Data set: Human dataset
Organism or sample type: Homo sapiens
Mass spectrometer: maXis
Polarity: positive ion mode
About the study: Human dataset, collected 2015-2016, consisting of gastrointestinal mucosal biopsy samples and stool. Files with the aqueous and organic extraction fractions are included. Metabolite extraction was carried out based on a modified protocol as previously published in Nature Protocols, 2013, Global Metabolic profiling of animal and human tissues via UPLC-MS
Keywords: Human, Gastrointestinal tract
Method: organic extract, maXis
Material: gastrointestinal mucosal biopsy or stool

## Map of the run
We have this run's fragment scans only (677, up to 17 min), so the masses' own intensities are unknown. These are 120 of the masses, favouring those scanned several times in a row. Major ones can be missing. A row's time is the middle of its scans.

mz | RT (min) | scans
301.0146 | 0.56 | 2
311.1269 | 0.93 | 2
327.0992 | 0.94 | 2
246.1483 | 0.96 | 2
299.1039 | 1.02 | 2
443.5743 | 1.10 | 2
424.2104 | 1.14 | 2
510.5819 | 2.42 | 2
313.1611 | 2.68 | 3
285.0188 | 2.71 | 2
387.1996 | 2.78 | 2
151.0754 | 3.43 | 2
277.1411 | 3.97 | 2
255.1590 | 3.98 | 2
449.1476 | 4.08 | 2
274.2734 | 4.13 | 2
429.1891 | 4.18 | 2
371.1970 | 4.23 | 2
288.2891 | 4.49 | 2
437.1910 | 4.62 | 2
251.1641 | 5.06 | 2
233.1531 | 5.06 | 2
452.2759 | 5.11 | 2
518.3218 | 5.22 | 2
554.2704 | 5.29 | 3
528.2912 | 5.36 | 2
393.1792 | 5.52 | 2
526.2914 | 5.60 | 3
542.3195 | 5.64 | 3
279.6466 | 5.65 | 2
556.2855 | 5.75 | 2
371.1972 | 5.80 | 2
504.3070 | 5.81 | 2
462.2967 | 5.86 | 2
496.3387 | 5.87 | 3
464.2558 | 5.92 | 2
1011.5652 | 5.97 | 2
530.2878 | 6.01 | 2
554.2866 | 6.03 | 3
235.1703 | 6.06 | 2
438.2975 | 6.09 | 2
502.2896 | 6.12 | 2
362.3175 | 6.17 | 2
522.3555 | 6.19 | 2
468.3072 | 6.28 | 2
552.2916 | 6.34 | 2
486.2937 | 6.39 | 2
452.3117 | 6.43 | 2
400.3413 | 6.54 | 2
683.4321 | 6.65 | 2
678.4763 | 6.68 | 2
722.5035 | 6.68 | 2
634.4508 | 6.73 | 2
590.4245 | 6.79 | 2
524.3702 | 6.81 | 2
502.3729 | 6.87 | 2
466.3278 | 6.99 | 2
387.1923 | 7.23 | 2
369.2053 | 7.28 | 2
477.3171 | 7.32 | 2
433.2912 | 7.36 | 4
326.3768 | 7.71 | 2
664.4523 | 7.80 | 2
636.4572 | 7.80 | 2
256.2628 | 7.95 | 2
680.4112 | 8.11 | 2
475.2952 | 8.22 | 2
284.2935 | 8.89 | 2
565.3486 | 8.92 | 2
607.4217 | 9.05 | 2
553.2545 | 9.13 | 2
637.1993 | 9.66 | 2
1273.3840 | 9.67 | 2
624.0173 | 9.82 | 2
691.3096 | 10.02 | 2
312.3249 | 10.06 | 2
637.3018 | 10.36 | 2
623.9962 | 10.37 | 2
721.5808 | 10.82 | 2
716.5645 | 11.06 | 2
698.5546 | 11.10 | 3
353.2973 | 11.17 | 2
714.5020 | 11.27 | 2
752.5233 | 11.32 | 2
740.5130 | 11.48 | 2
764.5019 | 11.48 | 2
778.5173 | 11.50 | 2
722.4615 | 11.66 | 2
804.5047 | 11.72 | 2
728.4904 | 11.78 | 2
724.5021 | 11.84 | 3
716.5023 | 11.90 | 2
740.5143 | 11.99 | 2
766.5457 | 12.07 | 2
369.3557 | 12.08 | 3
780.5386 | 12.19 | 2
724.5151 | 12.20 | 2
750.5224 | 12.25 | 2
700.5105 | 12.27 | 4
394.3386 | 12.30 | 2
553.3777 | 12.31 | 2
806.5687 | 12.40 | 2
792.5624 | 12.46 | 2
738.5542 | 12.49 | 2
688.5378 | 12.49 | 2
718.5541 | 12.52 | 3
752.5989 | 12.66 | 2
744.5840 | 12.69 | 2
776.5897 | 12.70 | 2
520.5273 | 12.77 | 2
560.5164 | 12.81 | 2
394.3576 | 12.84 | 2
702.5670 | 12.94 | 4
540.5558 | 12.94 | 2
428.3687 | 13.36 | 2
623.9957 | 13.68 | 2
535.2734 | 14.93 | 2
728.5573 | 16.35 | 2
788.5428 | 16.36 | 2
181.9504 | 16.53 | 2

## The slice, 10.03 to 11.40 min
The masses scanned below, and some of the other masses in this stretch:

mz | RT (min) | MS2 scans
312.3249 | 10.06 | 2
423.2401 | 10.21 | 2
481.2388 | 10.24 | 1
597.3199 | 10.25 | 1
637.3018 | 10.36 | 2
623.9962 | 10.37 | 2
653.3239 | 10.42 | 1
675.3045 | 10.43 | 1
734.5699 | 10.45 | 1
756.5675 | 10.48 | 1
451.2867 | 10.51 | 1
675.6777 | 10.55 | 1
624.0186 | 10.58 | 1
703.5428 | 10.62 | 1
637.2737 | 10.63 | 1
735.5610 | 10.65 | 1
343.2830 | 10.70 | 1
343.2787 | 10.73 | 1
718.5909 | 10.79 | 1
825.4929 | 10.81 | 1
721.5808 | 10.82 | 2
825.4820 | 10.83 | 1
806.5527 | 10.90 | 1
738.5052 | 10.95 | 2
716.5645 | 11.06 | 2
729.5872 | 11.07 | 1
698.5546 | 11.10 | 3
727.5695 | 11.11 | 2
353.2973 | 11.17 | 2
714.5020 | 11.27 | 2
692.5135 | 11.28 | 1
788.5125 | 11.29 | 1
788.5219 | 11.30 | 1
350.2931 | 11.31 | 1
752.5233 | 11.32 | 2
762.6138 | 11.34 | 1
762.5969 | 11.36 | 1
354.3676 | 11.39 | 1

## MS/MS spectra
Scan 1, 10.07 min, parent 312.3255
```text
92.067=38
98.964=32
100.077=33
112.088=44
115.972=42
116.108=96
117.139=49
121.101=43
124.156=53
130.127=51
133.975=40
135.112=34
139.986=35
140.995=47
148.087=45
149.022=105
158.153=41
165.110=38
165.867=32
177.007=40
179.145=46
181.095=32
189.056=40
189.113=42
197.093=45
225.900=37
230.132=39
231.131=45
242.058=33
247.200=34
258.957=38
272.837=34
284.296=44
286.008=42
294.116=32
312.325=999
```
Best ion formula, uncertain: C20H42NO+. A better scan would help confirm this.

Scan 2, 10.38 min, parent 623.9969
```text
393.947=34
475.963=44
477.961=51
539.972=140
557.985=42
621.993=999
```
Likely inorganic or metal-containing ion.

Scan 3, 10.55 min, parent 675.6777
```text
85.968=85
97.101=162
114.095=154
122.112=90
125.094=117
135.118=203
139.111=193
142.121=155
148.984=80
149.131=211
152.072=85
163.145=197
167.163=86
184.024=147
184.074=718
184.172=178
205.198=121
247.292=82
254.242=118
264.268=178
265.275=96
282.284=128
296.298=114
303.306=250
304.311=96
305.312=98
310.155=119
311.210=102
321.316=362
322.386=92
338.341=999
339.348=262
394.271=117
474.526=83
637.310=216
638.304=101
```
The ion at 338.341 would be the monomer if this is a proton-bound dimer. By mass alone: 152.072 C8H10NO2+, 135.118 C10H15+, 97.101 C7H13+.

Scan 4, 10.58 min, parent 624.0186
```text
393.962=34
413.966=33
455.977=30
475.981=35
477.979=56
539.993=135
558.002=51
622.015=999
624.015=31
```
Likely inorganic or metal-containing ion.

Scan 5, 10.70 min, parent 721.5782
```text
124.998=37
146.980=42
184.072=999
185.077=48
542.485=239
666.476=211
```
A weak lead: PC O-31:1, C39H78NO7P, [M+NH4]+.
Assigned peaks: m/z 184.072 C5H15NO4P+

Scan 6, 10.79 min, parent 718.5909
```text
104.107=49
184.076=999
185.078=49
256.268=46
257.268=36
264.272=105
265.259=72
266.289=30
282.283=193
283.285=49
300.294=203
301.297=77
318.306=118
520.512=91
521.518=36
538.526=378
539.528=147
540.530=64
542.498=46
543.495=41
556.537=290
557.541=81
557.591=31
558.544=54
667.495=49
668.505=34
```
Losses from the precursor: C6H10O5 to 556.537, C6H12O6 to 538.526.

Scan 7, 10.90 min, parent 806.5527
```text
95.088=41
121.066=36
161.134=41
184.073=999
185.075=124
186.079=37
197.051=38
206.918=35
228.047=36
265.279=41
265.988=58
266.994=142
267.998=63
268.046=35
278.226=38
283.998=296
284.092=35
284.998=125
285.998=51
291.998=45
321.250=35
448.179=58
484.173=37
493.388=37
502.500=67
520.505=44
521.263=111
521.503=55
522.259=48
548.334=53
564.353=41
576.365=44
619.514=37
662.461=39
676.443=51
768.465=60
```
Best ion formula, uncertain: C42H81NO11P+.
Assigned peaks: m/z 184.073 C5H15NO4P+ | m/z 502.500 C34H64NO+ | m/z 520.505 C34H66NO2+ | m/z 548.334 C27H51NO8P+ | m/z 564.353 C24H55NO11P+ | m/z 576.365 C29H55NO8P+

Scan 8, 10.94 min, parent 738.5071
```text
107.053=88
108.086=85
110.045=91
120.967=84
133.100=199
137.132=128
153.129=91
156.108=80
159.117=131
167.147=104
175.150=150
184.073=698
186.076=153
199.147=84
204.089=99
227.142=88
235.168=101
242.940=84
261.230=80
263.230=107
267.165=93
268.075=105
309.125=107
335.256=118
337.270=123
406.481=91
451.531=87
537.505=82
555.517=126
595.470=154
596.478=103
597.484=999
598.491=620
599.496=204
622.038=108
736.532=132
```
Best ion formula, uncertain: C41H73NO8P+. Class: Glycerophospholipids.
Assigned peaks: m/z 110.045 C2H8NO4+ | m/z 120.967 C2H2O4P+ | m/z 133.100 C10H13+ | m/z 137.132 C10H17+ | m/z 159.117 C12H15+ | m/z 184.073 C5H15NO4P+ | m/z 199.147 C15H19+ | m/z 235.168 C15H23O2+ | m/z 335.256 C21H35O3+ | m/z 537.505 C38H65O+ | m/z 555.517 C38H67O2+ | m/z 596.478 C35H67NO4P+ | m/z 598.491 C35H69NO4P+

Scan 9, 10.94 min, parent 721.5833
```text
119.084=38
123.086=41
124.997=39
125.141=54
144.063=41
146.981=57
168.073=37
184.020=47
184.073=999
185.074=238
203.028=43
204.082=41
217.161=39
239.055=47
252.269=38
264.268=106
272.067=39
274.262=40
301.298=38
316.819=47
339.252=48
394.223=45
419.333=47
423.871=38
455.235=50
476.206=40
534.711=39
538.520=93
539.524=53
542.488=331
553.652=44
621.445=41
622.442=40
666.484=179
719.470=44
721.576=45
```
Likely the lipid PC O-31:1 (C39H78NO7P, [M+NH4]+).
Assigned peaks: m/z 184.073 C5H15NO4P+ | m/z 264.268 C18H34N+ | m/z 339.252 C20H35O4+ | m/z 538.520 C34H68NO3+

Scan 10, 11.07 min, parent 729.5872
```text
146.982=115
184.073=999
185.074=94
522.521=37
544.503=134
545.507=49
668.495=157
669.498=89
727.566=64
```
A weak lead: SM 36:2;O2, C41H81N2O6P, [M+H]+.
Assigned peaks: m/z 184.073 C5H15NO4P+

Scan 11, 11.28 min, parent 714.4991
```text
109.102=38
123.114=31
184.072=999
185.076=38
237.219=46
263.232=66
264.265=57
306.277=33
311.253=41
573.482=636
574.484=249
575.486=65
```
Best ion formula, uncertain: C39H73NO8P+. A better scan would help confirm this.
Assigned peaks: m/z 237.219 C16H29O+

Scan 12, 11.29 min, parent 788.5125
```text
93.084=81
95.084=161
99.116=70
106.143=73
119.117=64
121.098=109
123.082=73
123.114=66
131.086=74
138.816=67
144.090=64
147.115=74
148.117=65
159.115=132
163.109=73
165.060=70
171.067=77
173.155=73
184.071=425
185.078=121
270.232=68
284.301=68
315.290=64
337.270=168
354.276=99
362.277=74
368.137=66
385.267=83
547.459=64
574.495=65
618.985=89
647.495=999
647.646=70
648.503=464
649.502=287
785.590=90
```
Losses from the precursor: C2H8NO4P to 647.495. By mass alone: 131.086 C10H11+, 119.117 C5H15N2O+, 99.116 C7H15+.

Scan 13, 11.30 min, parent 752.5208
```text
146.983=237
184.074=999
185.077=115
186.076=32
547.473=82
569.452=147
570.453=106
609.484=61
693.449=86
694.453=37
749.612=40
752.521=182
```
Best ion formula, uncertain: C42H75NO8P+.
Assigned peaks: m/z 184.074 C5H15NO4P+ | m/z 547.473 C35H63O4+ | m/z 693.449 C39H66O8P+ loss of C3H9N | m/z 752.521 C42H75NO8P+ precursor

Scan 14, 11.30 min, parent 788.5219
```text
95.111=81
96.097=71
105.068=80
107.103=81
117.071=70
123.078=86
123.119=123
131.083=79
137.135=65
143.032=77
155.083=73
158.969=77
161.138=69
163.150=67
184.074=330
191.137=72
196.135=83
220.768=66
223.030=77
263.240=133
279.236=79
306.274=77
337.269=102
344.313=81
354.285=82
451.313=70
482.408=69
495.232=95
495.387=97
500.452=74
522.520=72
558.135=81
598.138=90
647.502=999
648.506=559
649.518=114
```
Best ion formula, uncertain: C45H75NO8P+.

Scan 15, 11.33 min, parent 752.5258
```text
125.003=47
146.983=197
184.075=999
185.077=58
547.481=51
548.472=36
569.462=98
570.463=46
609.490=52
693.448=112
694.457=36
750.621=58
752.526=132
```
Best ion formula, uncertain: C42H75NO8P+.
Assigned peaks: m/z 693.448 C39H66O8P+ loss of C3H9N | m/z 752.526 C42H75NO8P+ precursor

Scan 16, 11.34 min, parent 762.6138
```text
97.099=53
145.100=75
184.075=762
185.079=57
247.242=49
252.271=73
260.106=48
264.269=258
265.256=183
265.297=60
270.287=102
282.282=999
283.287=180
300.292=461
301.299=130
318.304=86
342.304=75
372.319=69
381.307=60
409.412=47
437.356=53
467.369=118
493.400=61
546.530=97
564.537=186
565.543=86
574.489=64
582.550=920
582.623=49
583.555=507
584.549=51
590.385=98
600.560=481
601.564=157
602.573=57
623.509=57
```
Losses from the precursor: C6H10O5 to 600.560, C6H12O6 to 582.550.

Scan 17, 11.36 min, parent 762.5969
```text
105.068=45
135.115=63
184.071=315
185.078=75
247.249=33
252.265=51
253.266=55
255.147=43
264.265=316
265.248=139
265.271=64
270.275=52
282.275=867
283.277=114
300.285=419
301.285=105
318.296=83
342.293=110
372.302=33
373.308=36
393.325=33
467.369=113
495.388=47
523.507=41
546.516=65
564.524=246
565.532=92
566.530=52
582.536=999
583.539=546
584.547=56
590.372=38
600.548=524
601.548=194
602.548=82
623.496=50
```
Losses from the precursor: C6H10O5 to 600.548, C6H12O6 to 582.536.

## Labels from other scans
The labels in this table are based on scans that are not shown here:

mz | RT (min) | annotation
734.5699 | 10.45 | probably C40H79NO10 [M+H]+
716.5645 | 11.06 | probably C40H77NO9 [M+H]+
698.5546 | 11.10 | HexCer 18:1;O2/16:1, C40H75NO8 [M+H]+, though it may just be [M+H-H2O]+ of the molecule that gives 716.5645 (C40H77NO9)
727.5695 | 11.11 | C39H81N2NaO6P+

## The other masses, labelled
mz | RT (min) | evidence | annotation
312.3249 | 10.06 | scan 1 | tentatively C20H42NO+
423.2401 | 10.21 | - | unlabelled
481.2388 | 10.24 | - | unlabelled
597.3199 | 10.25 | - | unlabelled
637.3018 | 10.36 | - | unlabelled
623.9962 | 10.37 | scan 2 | probably an inorganic or metal-containing ion
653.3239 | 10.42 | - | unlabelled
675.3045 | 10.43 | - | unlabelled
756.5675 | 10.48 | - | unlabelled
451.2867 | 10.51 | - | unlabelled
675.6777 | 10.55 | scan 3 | unlabelled
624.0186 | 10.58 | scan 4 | probably an inorganic or metal-containing ion
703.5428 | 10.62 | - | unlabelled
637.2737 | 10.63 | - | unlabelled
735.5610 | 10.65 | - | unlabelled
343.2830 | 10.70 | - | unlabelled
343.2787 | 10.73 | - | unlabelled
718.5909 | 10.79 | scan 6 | unlabelled
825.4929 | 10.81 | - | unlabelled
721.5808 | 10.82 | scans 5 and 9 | likely PC O-31:1, C39H78NO7P [M+NH4]+
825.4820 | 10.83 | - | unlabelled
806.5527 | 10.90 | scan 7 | tentatively C42H81NO11P+
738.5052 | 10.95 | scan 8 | tentatively C41H73NO8P+
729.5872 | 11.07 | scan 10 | tentatively SM 36:2;O2, C41H81N2O6P [M+H]+
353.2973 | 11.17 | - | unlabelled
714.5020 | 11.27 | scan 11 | tentatively C39H73NO8P+
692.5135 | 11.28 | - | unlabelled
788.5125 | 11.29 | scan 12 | unlabelled
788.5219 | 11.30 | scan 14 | tentatively C45H75NO8P+
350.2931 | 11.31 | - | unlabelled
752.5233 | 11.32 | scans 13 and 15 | tentatively C42H75NO8P+
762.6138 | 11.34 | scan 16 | unlabelled
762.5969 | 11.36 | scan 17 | unlabelled
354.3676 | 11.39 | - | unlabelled